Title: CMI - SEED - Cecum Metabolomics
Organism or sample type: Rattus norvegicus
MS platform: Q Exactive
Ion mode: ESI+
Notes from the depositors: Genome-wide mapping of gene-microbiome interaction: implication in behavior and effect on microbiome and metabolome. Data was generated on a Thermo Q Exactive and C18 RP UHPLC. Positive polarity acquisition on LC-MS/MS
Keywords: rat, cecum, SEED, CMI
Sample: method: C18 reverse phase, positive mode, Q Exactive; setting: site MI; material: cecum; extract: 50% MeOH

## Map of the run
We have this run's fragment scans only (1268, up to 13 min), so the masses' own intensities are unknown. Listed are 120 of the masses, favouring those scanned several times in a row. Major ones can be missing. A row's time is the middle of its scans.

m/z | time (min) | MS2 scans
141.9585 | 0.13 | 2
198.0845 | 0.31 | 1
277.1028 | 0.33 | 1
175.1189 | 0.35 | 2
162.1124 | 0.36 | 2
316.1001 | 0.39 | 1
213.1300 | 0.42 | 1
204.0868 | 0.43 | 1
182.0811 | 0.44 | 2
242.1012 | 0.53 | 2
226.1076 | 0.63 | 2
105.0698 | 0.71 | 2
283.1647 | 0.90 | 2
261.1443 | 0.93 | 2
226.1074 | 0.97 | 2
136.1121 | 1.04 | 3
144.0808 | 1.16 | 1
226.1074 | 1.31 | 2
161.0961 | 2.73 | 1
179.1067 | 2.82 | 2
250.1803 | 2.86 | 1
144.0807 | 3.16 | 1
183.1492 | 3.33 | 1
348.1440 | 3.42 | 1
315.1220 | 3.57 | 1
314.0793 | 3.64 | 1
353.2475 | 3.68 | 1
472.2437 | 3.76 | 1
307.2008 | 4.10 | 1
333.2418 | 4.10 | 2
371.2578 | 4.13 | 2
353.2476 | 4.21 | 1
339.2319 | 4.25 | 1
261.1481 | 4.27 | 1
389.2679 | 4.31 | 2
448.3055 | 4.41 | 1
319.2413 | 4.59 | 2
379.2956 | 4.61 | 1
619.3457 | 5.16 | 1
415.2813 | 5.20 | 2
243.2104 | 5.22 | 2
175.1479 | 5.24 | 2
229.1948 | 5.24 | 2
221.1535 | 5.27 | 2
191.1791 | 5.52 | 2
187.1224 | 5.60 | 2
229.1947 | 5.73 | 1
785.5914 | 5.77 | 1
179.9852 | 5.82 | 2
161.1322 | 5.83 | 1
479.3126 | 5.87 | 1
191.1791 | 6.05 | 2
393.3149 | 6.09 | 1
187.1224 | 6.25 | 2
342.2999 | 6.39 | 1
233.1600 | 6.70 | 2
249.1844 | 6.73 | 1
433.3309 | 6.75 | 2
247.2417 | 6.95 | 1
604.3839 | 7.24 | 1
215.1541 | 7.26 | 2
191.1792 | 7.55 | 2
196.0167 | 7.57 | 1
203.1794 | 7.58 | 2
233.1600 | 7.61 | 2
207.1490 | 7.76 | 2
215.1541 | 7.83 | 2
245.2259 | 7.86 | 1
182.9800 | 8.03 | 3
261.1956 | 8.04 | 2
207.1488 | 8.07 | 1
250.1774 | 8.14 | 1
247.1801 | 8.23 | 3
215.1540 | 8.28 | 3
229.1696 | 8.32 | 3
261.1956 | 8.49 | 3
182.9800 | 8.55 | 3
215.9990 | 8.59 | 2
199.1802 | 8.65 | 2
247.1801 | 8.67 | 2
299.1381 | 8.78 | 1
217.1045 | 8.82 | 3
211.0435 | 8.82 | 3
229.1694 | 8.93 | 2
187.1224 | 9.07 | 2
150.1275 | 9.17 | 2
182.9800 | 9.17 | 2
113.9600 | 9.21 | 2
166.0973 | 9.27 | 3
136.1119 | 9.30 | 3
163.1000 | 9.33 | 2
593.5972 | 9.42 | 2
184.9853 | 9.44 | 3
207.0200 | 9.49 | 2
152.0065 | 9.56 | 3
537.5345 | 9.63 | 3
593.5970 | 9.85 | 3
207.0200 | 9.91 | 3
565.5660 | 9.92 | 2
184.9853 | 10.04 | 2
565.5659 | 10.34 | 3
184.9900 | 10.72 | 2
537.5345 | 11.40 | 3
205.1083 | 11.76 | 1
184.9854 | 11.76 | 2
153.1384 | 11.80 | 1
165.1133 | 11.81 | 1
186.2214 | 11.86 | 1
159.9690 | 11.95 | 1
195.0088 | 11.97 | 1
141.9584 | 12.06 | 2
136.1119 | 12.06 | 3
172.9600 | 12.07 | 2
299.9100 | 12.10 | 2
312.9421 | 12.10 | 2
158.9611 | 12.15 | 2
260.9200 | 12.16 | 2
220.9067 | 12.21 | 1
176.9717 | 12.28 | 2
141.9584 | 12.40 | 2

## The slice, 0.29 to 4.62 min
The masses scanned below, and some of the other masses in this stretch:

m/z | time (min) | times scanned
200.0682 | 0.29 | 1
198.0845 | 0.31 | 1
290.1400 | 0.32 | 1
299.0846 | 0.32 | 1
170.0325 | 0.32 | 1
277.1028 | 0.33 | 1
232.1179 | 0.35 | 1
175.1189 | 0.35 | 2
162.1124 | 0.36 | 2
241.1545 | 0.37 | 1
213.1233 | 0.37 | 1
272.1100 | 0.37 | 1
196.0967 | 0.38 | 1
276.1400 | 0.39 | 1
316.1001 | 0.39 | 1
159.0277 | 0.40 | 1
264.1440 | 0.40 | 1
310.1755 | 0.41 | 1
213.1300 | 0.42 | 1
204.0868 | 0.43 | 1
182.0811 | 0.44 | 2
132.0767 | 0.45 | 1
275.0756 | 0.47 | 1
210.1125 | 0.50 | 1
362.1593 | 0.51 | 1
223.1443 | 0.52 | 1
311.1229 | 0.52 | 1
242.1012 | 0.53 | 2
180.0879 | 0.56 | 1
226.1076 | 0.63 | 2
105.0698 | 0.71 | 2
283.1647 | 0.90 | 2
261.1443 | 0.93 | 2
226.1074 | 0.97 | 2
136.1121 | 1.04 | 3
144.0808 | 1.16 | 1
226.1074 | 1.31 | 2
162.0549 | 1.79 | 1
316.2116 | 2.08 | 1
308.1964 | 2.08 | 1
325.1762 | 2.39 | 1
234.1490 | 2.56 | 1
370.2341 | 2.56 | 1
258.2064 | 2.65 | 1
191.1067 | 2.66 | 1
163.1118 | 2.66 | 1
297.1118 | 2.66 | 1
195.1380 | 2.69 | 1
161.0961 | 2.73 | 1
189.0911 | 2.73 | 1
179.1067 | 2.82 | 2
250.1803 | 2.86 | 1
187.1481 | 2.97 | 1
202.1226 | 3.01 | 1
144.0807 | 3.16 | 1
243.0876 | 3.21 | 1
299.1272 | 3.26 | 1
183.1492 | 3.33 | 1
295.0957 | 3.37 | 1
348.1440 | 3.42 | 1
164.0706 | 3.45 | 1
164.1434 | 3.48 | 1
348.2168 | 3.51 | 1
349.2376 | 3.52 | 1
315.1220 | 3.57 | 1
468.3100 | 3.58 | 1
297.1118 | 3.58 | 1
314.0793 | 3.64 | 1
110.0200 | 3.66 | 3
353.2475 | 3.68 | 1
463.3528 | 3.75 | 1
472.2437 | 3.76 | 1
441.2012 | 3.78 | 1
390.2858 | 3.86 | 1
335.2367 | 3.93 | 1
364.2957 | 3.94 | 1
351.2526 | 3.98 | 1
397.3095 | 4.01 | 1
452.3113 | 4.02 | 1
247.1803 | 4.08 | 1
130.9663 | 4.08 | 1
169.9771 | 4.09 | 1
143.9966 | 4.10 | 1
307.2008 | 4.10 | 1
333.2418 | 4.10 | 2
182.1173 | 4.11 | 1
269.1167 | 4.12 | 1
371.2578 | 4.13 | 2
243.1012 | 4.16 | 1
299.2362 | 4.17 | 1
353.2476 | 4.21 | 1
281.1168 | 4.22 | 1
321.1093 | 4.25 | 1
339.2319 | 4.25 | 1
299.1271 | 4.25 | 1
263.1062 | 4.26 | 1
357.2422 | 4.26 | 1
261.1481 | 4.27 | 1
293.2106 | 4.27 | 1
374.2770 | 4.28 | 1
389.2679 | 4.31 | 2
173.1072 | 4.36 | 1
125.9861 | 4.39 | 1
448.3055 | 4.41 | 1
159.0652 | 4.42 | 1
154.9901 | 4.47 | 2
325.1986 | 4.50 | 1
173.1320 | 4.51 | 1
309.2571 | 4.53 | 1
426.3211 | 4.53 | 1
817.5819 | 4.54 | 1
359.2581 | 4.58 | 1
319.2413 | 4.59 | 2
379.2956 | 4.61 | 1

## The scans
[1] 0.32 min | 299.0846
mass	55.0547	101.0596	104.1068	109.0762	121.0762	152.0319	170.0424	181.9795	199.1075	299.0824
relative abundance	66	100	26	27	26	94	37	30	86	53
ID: [M+Na]+ of C10H16N2O7, probably .gamma.-Glutamyl-L-glutamic Acid, NC(CCC(=O)NC(CCC(=O)O)C(=O)O)C(=O)O. Likely class: Carboxylic acids and derivatives. Another ion of the same compound would help confirm this.
Assigned peaks:
- m/z 299.0824 precursor
- m/z 170.0424 C5H9NNaO4+
- m/z 152.0319 C5H7NNaO3+
- m/z 121.0762 C7H9N2+
- m/z 109.0762 C6H9N2+
- m/z 104.1068 C5H14NO+
- m/z 101.0596 C5H9O2+
- m/z 55.0547 C4H7+

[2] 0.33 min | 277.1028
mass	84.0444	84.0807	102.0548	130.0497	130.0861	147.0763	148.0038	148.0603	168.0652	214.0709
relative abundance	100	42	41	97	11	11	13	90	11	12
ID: Elutes with scan 1, and together they fit one molecule, C10H16N2O7, as [M+Na]+ there and [M+H]+ here. [M+H]+ of C10H16N2O7, probably .gamma.-Glutamyl-L-glutamic Acid, NC(CCC(=O)NC(CCC(=O)O)C(=O)O)C(=O)O. Likely class: Carboxylic acids and derivatives.
Possible structures for C10H16N2O7 [M+H]+ (probability):
- .gamma.-Glutamyl-L-glutamic Acid, NC(CCC(=O)NC(CCC(=O)O)C(=O)O)C(=O)O (0.80)
- Glu-glu, NC(CCC(=O)O)C(=O)NC(CCC(=O)O)C(=O)O (0.05)
- not listed (0.15)
Assigned peaks:
- m/z 214.0709 C9H12NO5+ (CH5NO2 lost)
- m/z 168.0652 C8H10NO3+
- m/z 148.0603 C5H10NO4+ from *NC(CCC(=O)O)C(=O)O
- m/z 147.0763 C5H11N2O3+ from *NC(=O)CCC(N)C(=O)O
- m/z 130.0861 C6H12NO2+
- m/z 130.0497 C5H8NO3+ from *C(=O)CCC(N)C(=O)O
- m/z 102.0548 C4H8NO2+ from *CCC(N)C(=O)O
- m/z 84.0807 C5H10N+
- m/z 84.0444 C4H6NO+

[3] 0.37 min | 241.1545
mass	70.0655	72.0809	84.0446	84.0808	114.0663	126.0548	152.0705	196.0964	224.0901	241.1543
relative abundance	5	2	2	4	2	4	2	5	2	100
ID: The ion is C12H21N2O3+.
Possible structures for C12H17NO3 [M+NH4]+ (probability):
- Ethamivan, CCN(CC)C(=O)c1ccc(O)c(OC)c1 (0.28)
- not listed (0.72)
Assigned peaks:
- m/z 241.1543 precursor
- m/z 196.0964 C10H14NO3+ (C2H7N lost)
- m/z 152.0705 C8H10NO2+ (C4H11NO lost)
- m/z 126.0548 C6H8NO2+
- m/z 84.0808 C5H10N+
- m/z 84.0446 C4H6NO+
- m/z 72.0809 C4H10N+
- m/z 70.0655 C4H8N+

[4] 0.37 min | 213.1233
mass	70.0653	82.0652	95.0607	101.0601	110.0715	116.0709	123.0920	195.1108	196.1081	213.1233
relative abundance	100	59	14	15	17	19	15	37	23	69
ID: The ion is C10H17N2O3+. Likely class: Carboxylic acids and derivatives.
Assigned peaks:
- m/z 213.1233 precursor
- m/z 123.0920 C7H11N2+ (C3H6O3 lost)
- m/z 116.0709 C5H10NO2+ (C5H7NO lost)
- m/z 101.0601 C5H9O2+
- m/z 95.0607 C5H7N2+
- m/z 82.0652 C5H8N+
- m/z 70.0653 C4H8N+

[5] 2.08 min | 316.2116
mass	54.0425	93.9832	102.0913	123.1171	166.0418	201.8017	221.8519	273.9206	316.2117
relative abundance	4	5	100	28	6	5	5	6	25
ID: Likely formula C16H29NO5 ([M+H]+, ion C16H30NO5+). A better scan would help confirm this.
Assigned peaks:
- m/z 316.2117 precursor
- m/z 123.1171 C9H15+
- m/z 102.0913 C5H12NO+

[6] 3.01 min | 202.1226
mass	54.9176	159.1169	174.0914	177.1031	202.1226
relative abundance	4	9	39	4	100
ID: Likely formula C13H15NO ([M+H]+, ion C13H16NO+).
Possible structures for C13H15NO [M+H]+ (probability):
- 6-ethoxy-2,4-dimethylquinoline, CCOc1ccc2nc(C)cc(C)c2c1 (0.22)
- 3-ethoxy-1,8-dimethylisoquinoline, CCOc1cc2cccc(C)c2c(C)n1 (0.07)
- 2-ethoxy-4,8-dimethylquinoline, CCOc1cc(C)c2cccc(C)c2n1 (0.05)
- not listed (0.66)
Assigned peaks:
- m/z 202.1226 precursor
- m/z 174.0914 C11H12NO+ (C2H4 lost)
- m/z 159.1169 C12H15+ (HNCO lost)

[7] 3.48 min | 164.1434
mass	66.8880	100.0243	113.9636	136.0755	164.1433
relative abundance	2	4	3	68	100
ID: The ion is C11H18N+. A better scan would help confirm this.

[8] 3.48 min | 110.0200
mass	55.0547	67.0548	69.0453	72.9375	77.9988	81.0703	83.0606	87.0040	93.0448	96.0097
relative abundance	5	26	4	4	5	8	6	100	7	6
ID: Reads as inorganic or metal-containing ion. A better scan would help confirm this.

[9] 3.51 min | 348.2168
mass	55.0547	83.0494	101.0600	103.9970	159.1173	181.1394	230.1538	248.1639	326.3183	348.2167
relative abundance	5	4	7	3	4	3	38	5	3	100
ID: Ion formula probably C20H30NO4+.
Possible structures for C20H30NO4 [M]+ (probability):
- O=C(O)CCCCCCCC=Cc1cccc[n+]1CCCCC(=O)O (in silico) (0.13)
- O=C(O)CCCCCCCC=Cc1ccc[n+](CCCCC(=O)O)c1 (in silico) (0.04)
- not listed (0.83)
Assigned peaks:
- m/z 348.2167 precursor
- m/z 248.1639 C15H22NO2+
- m/z 230.1538 C15H20NO+
- m/z 159.1173 C12H15+
- m/z 103.9970 C2H2NO4+
- m/z 101.0600 C5H9O2+
- m/z 83.0494 C5H7O+
- m/z 55.0547 C4H7+

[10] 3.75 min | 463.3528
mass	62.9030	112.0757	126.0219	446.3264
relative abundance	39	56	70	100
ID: The ion is C27H47N2O4+. Likely class: Steroids and steroid derivatives.
Assigned peaks:
- m/z 446.3264 C27H44NO4+ (NH3 lost)
- m/z 112.0757 C6H10NO+

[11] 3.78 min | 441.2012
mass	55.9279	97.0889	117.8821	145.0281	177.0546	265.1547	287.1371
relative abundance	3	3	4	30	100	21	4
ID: [M+H]+ of C24H28N2O6: Diferuloyl putrescine, COc1cc(C=CC(=O)NCCCCNC(=O)C=Cc2ccc(O)c(OC)c2)ccc1O.
Possible structures for C24H28N2O6 [M+H]+ (probability):
- Diferuloyl putrescine, COc1cc(C=CC(=O)NCCCCNC(=O)C=Cc2ccc(O)c(OC)c2)ccc1O (0.93)
- not listed (0.07)
Assigned peaks:
- m/z 265.1547 C14H21N2O3+ from *NCCCCNC(=O)C=Cc1ccc(O)c(OC)c1
- m/z 177.0546 C10H9O3+ feruloyl acylium
- m/z 145.0281 C9H5O2+

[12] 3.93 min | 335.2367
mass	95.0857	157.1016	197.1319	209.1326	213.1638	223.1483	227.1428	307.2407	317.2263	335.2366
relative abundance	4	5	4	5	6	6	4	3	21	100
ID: Ion formula probably C24H31O+.
Assigned peaks:
- m/z 335.2366 precursor
- m/z 317.2263 C24H29+ (H2O lost)
- m/z 307.2407 C23H31+ (CO lost)
- m/z 227.1428 C16H19O+
- m/z 223.1483 C17H19+
- m/z 213.1638 C16H21+
- m/z 209.1326 C16H17+
- m/z 197.1319 C15H17+
- m/z 157.1016 C12H13+
- m/z 95.0857 C7H11+

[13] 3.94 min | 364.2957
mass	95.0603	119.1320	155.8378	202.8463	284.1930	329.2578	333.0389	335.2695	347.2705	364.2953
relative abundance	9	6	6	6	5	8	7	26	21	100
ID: The ion is C21H38N3O2+.
Assigned peaks:
- m/z 364.2953 precursor
- m/z 347.2705 C21H35N2O2+ (NH3 lost)
- m/z 335.2695 C20H35N2O2+ (CH3N lost)
- m/z 329.2578 C21H33N2O+ (H2O + NH3 lost)
- m/z 95.0603 C5H7N2+

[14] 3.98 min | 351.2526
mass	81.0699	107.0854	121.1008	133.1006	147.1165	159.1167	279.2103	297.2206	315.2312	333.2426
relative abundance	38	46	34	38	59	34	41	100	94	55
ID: Likely formula C21H34O4 ([M+H]+, ion C21H35O4+). Likely class: Steroids and steroid derivatives.
Possible structures for C21H34O4 [M+H]+ (probability):
- 3alpha,20alpha,21-Trihydroxy-5beta-pregnane-11-one, CC12CC(=O)C3C(CCC4CC(O)CCC43C)C1CCC2C(O)CO (0.30)
- Pregnanetriolone, CC(O)C1(O)CCC2C3CCC4CC(O)CCC4(C)C3C(=O)CC21C (0.07)
- not listed (0.63)
Assigned peaks:
- m/z 333.2426 C21H33O3+ (H2O lost)
- m/z 315.2312 C21H31O2+ (2 H2O lost)
- m/z 297.2206 C21H29O+ (3 H2O lost)
- m/z 279.2103 C21H27+
- m/z 159.1167 C12H15+
- m/z 147.1165 C11H15+
- m/z 133.1006 C10H13+
- m/z 121.1008 C9H13+
- m/z 107.0854 C8H11+
- m/z 81.0699 C6H9+

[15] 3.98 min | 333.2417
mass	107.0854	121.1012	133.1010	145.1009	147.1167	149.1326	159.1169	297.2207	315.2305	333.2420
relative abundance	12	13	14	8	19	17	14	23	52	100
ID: The ion is C21H33O3+. Likely class: Steroids and steroid derivatives.
Assigned peaks:
- m/z 333.2420 precursor
- m/z 315.2305 C21H31O2+ (H2O lost)
- m/z 297.2207 C21H29O+ (2 H2O lost)
- m/z 159.1169 C12H15+
- m/z 149.1326 C11H17+
- m/z 147.1167 C11H15+
- m/z 145.1009 C11H13+
- m/z 133.1010 C10H13+
- m/z 121.1012 C9H13+
- m/z 107.0854 C8H11+

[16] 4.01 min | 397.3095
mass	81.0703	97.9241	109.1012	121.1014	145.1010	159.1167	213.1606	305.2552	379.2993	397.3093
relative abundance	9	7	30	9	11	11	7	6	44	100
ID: The ion is C27H41O2+.
Assigned peaks:
- m/z 397.3093 precursor
- m/z 379.2993 C27H39O+ (H2O lost)
- m/z 159.1167 C12H15+
- m/z 145.1010 C11H13+
- m/z 121.1014 C9H13+
- m/z 109.1012 C8H13+
- m/z 81.0703 C6H9+

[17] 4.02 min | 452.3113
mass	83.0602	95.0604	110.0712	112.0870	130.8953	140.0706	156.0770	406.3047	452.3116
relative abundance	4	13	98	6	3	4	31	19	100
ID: Likely formula C24H41N3O5 ([M+H]+, ion C24H42N3O5+). Likely class: Carboxylic acids and derivatives.
Possible structures for C24H41N3O5 [M+H]+ (probability):
- O=C(O)CCCCCCCCCCCCCCCCC(=O)NC(Cc1cnc[nH]1)C(=O)O (in silico) (0.09)
- O=C(CCCCCCCC1OC1CCCCCCCCO)NC(Cc1cnc[nH]1)C(=O)O (in silico) (0.05)
- not listed (0.86)
Assigned peaks:
- m/z 452.3116 precursor
- m/z 406.3047 C23H40N3O3+ (CH2O2 lost)
- m/z 156.0770 C6H10N3O2+
- m/z 140.0706 C7H10NO2+
- m/z 112.0870 C5H10N3+
- m/z 110.0712 C5H8N3+
- m/z 95.0604 C5H7N2+
- m/z 83.0602 C4H7N2+

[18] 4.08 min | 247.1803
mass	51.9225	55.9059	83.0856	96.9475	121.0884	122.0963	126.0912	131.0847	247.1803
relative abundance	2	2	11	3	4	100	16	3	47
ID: The ion is C15H23N2O+.
Assigned peaks:
- m/z 247.1803 precursor
- m/z 126.0912 C7H12NO+
- m/z 122.0963 C8H12N+
- m/z 83.0856 C6H11+

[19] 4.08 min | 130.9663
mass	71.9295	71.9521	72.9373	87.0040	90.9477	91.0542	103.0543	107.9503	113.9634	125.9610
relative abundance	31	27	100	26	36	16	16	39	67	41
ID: Reads as inorganic or metal-containing ion.

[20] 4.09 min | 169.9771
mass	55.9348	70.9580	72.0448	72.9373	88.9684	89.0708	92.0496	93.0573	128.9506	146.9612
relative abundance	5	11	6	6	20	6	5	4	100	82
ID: Reads as inorganic or metal-containing ion.

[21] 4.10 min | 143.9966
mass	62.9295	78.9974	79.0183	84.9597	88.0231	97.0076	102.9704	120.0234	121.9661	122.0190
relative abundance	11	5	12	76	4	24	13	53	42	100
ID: Reads as inorganic or metal-containing ion. A better scan would help confirm this.

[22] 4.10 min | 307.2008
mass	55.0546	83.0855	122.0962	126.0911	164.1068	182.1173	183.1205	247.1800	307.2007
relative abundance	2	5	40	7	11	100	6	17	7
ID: Ion formula probably C17H27N2O3+.
Assigned peaks:
- m/z 307.2007 precursor
- m/z 247.1800 C15H23N2O+ (C2H4O2 lost)
- m/z 182.1173 C10H16NO2+
- m/z 164.1068 C10H14NO+
- m/z 126.0911 C7H12NO+
- m/z 122.0962 C8H12N+
- m/z 83.0855 C6H11+

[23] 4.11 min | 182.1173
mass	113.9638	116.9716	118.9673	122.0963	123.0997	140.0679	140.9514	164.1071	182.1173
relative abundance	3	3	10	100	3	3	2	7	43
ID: Likely formula C10H15NO2 ([M+H]+, ion C10H16NO2+).
Assigned peaks:
- m/z 182.1173 precursor
- m/z 164.1071 C10H14NO+ (H2O lost)
- m/z 122.0963 C8H12N+ (C2H4O2 lost)

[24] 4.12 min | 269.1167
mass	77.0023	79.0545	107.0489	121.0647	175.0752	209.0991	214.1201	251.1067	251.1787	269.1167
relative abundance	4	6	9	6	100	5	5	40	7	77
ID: The ion is C17H17O3+.
Assigned peaks:
- m/z 269.1167 precursor
- m/z 251.1067 C17H15O2+ (H2O lost)
- m/z 175.0752 C11H11O2+ (C6H6O lost)
- m/z 121.0647 C8H9O+
- m/z 107.0489 C7H7O+
- m/z 79.0545 C6H7+

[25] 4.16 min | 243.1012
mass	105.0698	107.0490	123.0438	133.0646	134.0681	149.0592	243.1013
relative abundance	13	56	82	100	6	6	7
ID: [M+H]+ of Equol (C15H14O3); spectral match. Oc1ccc(C2COc3cc(O)ccc3C2)cc1.
Assigned peaks:
- m/z 243.1013 precursor
- m/z 149.0592 C9H9O2+ from *C1COc2cc(O)ccc2C1
- m/z 133.0646 C9H9O+
- m/z 123.0438 C7H7O2+
- m/z 107.0490 C7H7O+ hydroxybenzyl
- m/z 105.0698 C8H9+

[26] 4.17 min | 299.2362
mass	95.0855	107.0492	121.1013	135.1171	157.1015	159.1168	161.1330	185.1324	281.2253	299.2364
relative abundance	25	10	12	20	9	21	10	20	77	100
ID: The ion is C21H31O+. Likely class: Steroids and steroid derivatives.
Assigned peaks:
- m/z 299.2364 precursor
- m/z 281.2253 C21H29+ (H2O lost)
- m/z 185.1324 C14H17+
- m/z 161.1330 C12H17+
- m/z 159.1168 C12H15+
- m/z 157.1015 C12H13+
- m/z 135.1171 C10H15+
- m/z 121.1013 C9H13+
- m/z 107.0492 C7H7O+
- m/z 95.0855 C7H11+

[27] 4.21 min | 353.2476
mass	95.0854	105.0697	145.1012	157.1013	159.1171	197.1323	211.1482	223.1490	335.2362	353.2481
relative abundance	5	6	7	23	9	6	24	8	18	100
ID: Ion formula probably C24H33O2+.
Assigned peaks:
- m/z 353.2481 precursor
- m/z 335.2362 C24H31O+ (H2O lost)
- m/z 223.1490 C17H19+
- m/z 211.1482 C16H19+
- m/z 197.1323 C15H17+
- m/z 159.1171 C12H15+
- m/z 157.1013 C12H13+
- m/z 145.1012 C11H13+
- m/z 105.0697 C8H9+
- m/z 95.0854 C7H11+

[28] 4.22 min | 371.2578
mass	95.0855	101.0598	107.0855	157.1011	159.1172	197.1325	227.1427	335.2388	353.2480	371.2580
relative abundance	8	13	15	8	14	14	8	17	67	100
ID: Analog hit: Muricholic acid | CC(CCC(=O)O)C1CCC2C3C(O)C(O)C4CC(O)CCC4(C)C3CCC12C | [M+H-2H2O]+ | delta -2.0157 | -H2. That gives C24H35O3+. Treat the relationship as a lead only.
Assigned peaks:
- m/z 371.2580 precursor
- m/z 353.2480 C24H33O2+ (H2O lost)
- m/z 227.1427 C16H19O+
- m/z 197.1325 C15H17+
- m/z 159.1172 C12H15+
- m/z 157.1011 C12H13+
- m/z 107.0855 C8H11+
- m/z 101.0598 C5H9O2+
- m/z 95.0855 C7H11+

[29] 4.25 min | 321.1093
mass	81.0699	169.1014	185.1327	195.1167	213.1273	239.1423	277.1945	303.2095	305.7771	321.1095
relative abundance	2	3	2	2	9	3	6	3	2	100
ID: The ion is C18H18NaO4+. Another ion of the same compound would help confirm this.

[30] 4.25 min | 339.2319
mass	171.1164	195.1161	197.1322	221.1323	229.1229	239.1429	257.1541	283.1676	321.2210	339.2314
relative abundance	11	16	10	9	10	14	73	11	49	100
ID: Ion formula probably C23H31O2+.
Assigned peaks:
- m/z 339.2314 precursor
- m/z 321.2210 C23H29O+ (H2O lost)
- m/z 257.1541 C17H21O2+ (C6H10 lost)
- m/z 239.1429 C17H19O+
- m/z 229.1229 C15H17O2+
- m/z 221.1323 C17H17+
- m/z 197.1322 C15H17+
- m/z 195.1161 C15H15+
- m/z 171.1164 C13H15+

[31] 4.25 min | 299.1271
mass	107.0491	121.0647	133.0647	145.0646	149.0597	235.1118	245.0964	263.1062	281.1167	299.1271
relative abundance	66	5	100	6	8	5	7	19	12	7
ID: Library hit: Enterolactone; C18H18O4; [M+H]+; O=C1OCC(Cc2cccc(O)c2)C1Cc1cccc(O)c1.
Assigned peaks:
- m/z 299.1271 precursor
- m/z 281.1167 C18H17O3+ (H2O lost)
- m/z 263.1062 C18H15O2+ (2 H2O lost)
- m/z 245.0964 C18H13O+ (3 H2O lost)
- m/z 235.1118 C17H15O+ (CH2O2 + H2O lost)
- m/z 149.0597 C9H9O2+
- m/z 145.0646 C10H9O+
- m/z 133.0647 C9H9O+
- m/z 121.0647 C8H9O+
- m/z 107.0491 C7H7O+ from *Cc1cccc(O)c1

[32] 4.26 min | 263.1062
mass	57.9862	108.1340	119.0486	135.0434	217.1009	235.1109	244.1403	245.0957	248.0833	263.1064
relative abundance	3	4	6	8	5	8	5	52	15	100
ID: Elutes with scan 31, and together they fit one molecule, C18H18O4, as [M+H]+ there and [M+H-2H2O]+ here. So this ion is probably C18H15O2+.
Assigned peaks:
- m/z 263.1064 precursor
- m/z 248.0833 C17H12O2+•
- m/z 245.0957 C18H13O+ (H2O lost)
- m/z 235.1109 C17H15O+ (CO lost)
- m/z 217.1009 C17H13+ (CH2O2 lost)
- m/z 135.0434 C8H7O2+
- m/z 119.0486 C8H7O+

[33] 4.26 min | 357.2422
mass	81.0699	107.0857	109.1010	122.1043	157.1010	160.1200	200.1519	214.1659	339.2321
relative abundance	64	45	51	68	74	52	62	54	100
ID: Ion formula probably C23H33O3+.
Possible structures for C23H32O3 [M+H]+ (probability):
- CC12CCCCC1CCC1C2CCC2(C)C3CCC12OC1OC(=O)C=C13 (0.12)
- C=CCCC=CC#CC#CCCCCCCCCC1CC(CO)OC1=O (0.07)
- CC(CC(=O)O)C1CCC2C3C=CC4=CC(=O)CCC4(C)C3CCC12C (0.03)
- not listed (0.78)
Assigned peaks:
- m/z 339.2321 C23H31O2+ (H2O lost)
- m/z 157.1010 C12H13+
- m/z 109.1010 C8H13+
- m/z 107.0857 C8H11+
- m/z 81.0699 C6H9+

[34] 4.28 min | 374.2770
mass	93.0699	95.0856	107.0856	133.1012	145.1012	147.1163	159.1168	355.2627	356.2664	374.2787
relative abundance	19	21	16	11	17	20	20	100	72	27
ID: The ion is C24H37O3+. Likely class: Steroids and steroid derivatives. What was isolated is the M+1 isotope of that ion.

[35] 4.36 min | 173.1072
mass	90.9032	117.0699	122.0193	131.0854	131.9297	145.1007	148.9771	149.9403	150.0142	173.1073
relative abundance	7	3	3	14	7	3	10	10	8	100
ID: The ion is C11H13N2+. A better scan would help confirm this.

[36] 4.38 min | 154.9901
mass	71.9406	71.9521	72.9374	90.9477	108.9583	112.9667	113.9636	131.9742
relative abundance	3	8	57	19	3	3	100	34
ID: Reads as inorganic or metal-containing ion.

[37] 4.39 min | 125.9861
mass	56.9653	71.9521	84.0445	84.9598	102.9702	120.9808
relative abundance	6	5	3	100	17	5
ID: Reads as calcium adduct ion (CaC3H4NO2+).

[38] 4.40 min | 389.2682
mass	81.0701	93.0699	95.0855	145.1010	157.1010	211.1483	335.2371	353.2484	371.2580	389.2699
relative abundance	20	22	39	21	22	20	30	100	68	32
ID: Likely formula C24H40O6 ([M+H-2H2O]+, ion C24H37O4+). Likely class: Steroids and steroid derivatives.
Possible structures (probability):
- 3beta,7alpha,12alpha-Trihydroxychol-5-en-24-oic Acid, CC(CCC(=O)O)C1CCC2C3C(O)C=C4CC(O)CCC4(C)C3CC(O)C12C as [M+H-H2O]+ (0.11)
- CC(CCC(=O)O)C1CCC2C3C(O)C(O)C4CC(O)CCC4(C)C3CC(O)C12C as [M+H-2H2O]+ (0.05)
- CC(CCC(=O)O)C1CCC2C3C(=O)C(O)C4CC(O)CCC4(C)C3CCC12C as [M+H-H2O]+ (0.04)
- not listed (0.80)
Assigned peaks:
- m/z 389.2699 precursor
- m/z 371.2580 C24H35O3+ (H2O lost)
- m/z 353.2484 C24H33O2+ (2 H2O lost)
- m/z 335.2371 C24H31O+ (3 H2O lost)
- m/z 211.1483 C16H19+
- m/z 157.1010 C12H13+
- m/z 145.1010 C11H13+
- m/z 95.0855 C7H11+
- m/z 93.0699 C7H9+
- m/z 81.0701 C6H9+

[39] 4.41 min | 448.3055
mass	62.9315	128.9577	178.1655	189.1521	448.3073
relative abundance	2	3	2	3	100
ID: Ion formula probably C26H42NO5+. A better scan would help confirm this.

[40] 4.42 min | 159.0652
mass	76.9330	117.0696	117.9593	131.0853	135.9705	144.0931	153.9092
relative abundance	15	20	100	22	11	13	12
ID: Reads as inorganic or metal-containing ion. A better scan would help confirm this.

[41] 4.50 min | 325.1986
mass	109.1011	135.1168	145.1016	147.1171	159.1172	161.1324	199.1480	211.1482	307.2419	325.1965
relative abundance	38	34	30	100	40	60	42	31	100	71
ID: By mass alone: 161.1324 C12H17+, 159.1172 C12H15+, 147.1171 C11H15+, 145.1016 C11H13+, 135.1168 C10H15+, 109.1011 C8H13+.

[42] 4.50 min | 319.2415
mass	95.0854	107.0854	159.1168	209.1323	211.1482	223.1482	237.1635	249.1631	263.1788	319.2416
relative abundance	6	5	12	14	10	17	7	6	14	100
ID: Ion formula probably C24H31+.
Assigned peaks:
- m/z 319.2416 precursor
- m/z 263.1788 C20H23+ (C4H8 lost)
- m/z 249.1631 C19H21+ (C5H10 lost)
- m/z 237.1635 C18H21+ (C6H10 lost)
- m/z 223.1482 C17H19+ (C7H12 lost)
- m/z 211.1482 C16H19+
- m/z 209.1323 C16H17+
- m/z 159.1168 C12H15+
- m/z 107.0854 C8H11+
- m/z 95.0854 C7H11+

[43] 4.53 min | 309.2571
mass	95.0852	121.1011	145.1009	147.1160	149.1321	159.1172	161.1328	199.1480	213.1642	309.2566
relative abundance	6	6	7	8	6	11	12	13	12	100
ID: Ion formula probably C23H33+. May be an in-source fragment.
Assigned peaks:
- m/z 309.2566 precursor
- m/z 213.1642 C16H21+ (C7H12 lost)
- m/z 199.1480 C15H19+
- m/z 161.1328 C12H17+
- m/z 159.1172 C12H15+
- m/z 149.1321 C11H17+
- m/z 147.1160 C11H15+
- m/z 145.1009 C11H13+
- m/z 121.1011 C9H13+
- m/z 95.0852 C7H11+

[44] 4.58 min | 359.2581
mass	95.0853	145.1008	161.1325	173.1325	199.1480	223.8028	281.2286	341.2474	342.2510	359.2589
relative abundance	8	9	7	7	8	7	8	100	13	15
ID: Ion formula probably C23H35O3+.
Assigned peaks:
- m/z 359.2589 precursor
- m/z 341.2474 C23H33O2+ (H2O lost)
- m/z 199.1480 C15H19+
- m/z 173.1325 C13H17+
- m/z 161.1325 C12H17+
- m/z 145.1008 C11H13+
- m/z 95.0853 C7H11+

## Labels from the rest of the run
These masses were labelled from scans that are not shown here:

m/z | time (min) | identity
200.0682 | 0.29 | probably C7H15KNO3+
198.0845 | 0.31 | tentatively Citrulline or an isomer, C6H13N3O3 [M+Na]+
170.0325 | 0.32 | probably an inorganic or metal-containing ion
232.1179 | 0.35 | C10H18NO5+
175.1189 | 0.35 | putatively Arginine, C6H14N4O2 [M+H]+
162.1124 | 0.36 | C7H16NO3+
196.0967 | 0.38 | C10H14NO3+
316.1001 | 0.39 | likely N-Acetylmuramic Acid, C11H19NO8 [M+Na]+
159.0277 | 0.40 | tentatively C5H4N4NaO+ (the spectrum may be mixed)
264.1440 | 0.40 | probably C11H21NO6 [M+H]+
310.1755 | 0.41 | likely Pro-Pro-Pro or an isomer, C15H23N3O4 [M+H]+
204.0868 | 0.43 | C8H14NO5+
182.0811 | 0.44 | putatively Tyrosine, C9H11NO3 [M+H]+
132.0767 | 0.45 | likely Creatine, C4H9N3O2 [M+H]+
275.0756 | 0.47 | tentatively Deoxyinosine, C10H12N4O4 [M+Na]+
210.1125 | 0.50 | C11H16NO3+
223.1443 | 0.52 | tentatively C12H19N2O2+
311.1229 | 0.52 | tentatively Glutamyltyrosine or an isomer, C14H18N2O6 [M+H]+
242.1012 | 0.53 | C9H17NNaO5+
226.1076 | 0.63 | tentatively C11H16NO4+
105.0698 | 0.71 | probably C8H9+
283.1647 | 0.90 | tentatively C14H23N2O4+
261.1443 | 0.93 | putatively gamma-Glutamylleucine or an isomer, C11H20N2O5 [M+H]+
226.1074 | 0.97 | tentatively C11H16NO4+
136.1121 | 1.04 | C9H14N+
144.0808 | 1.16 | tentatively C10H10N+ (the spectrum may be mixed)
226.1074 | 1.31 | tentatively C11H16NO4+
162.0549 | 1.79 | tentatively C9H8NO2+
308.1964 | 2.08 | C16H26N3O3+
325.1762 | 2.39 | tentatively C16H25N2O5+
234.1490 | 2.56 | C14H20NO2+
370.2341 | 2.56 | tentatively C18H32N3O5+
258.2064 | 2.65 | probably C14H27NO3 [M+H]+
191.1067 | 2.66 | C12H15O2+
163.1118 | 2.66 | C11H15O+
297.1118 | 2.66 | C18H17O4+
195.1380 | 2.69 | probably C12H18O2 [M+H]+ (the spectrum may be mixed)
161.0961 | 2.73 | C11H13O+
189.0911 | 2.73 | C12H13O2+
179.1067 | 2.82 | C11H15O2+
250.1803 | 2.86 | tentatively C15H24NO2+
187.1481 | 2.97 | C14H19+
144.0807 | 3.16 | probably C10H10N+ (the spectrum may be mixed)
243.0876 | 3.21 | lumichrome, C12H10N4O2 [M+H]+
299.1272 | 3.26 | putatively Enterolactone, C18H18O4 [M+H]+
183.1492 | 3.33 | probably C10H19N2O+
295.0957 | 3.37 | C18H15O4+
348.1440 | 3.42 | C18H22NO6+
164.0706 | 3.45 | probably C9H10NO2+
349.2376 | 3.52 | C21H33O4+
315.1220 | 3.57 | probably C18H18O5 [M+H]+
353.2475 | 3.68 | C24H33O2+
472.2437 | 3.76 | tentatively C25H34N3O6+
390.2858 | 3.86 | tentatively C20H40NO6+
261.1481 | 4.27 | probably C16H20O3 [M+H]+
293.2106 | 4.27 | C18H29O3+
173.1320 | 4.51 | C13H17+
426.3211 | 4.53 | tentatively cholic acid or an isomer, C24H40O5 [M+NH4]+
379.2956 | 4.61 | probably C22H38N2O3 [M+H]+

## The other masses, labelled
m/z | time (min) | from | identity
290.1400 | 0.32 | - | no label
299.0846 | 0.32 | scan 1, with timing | probably [M+Na]+ of the molecule that gives 277.1028 (likely .gamma.-Glutamyl-L-glutamic Acid)
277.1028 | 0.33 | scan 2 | likely .gamma.-Glutamyl-L-glutamic Acid, C10H16N2O7 [M+H]+
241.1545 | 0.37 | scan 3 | C12H21N2O3+
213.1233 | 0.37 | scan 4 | C10H17N2O3+
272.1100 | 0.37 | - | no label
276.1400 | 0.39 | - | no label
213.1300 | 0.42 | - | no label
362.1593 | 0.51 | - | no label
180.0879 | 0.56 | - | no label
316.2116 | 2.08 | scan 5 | probably C16H29NO5 [M+H]+
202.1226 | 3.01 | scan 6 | probably C13H15NO [M+H]+
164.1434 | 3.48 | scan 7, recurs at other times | probably C11H18N+ (perhaps background, or a peak's tail)
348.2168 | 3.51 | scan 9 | tentatively C20H30NO4+
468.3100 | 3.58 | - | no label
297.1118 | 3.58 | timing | probably [M+H-H2O]+ of the molecule that gives 315.1220 (C18H18O5)
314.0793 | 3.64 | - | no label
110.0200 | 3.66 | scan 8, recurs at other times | probably an inorganic or metal-containing ion (perhaps background, or a peak's tail)
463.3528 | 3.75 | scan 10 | C27H47N2O4+
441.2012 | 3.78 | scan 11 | Diferuloyl putrescine, C24H28N2O6 [M+H]+
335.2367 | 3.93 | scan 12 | tentatively C24H31O+
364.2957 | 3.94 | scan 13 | C21H38N3O2+
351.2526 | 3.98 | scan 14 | probably C21H34O4 [M+H]+
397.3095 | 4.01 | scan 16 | C27H41O2+
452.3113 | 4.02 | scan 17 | probably C24H41N3O5 [M+H]+
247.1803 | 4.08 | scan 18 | C15H23N2O+
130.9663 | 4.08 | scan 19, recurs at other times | probably an inorganic or metal-containing ion (perhaps background, or a peak's tail)
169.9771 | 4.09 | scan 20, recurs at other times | probably an inorganic or metal-containing ion (perhaps background, or a peak's tail)
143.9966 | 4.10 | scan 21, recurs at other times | probably an inorganic or metal-containing ion (perhaps background, or a peak's tail)
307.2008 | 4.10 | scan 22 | tentatively C17H27N2O3+
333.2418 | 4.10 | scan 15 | C21H33O3+
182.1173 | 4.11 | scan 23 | probably C10H15NO2 [M+H]+
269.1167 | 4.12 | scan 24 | C17H17O3+
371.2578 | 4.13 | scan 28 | C24H35O3+
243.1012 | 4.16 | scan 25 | putatively Equol, C15H14O3 [M+H]+
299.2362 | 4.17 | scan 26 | C21H31O+
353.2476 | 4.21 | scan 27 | tentatively C24H33O2+
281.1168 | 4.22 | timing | probably [M+H-H2O]+ of the molecule that gives 299.1271 (putatively Enterolactone)
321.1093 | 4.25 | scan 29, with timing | probably [M+Na]+ of the molecule that gives 299.1271 (putatively Enterolactone)
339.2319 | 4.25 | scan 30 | tentatively C23H31O2+
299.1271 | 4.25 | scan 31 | putatively Enterolactone, C18H18O4 [M+H]+
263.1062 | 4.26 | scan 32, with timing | probably [M+H-2H2O]+ of the molecule that gives 299.1271 (putatively Enterolactone)
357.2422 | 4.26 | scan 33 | tentatively C23H33O3+
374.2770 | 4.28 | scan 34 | perhaps an isotope peak of C24H37O3+
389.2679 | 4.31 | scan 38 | probably C24H40O6 [M+H-2H2O]+
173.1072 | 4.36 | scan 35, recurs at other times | probably C11H13N2+ (perhaps background, or a peak's tail)
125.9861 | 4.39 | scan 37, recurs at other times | probably a calcium adduct ion (perhaps background, or a peak's tail)
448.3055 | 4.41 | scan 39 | tentatively C26H42NO5+
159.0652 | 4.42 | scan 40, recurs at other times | probably an inorganic or metal-containing ion (perhaps background, or a peak's tail)
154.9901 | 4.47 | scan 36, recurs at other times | probably an inorganic or metal-containing ion (perhaps background, or a peak's tail)
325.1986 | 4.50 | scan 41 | no label
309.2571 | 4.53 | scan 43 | tentatively C23H33+
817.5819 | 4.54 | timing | probably [2M+H]+ of the molecule that gives 426.3211 (tentatively cholic acid or an isomer)
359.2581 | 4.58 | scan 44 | tentatively C23H35O3+
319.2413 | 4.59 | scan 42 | tentatively C24H31+

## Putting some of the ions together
- At 0.33 min, 2 masses probably come from one molecule, likely .gamma.-Glutamyl-L-glutamic Acid (C10H16N2O7): 277.1028 [M+H]+ and 299.0846 [M+Na]+.
- At 3.57 min, 2 masses probably come from one molecule, C18H18O5: 315.1220 [M+H]+ and 297.1118 [M+H-H2O]+.
- At 4.25 min, 4 masses probably come from one molecule, putatively Enterolactone (C18H18O4): 299.1271 [M+H]+, 321.1093 [M+Na]+, 281.1168 [M+H-H2O]+ and 263.1062 [M+H-2H2O]+.
- At 4.53 min, 2 masses probably come from one molecule, tentatively cholic acid or an isomer (C24H40O5): 426.3211 [M+NH4]+ and 817.5819 [2M+H]+.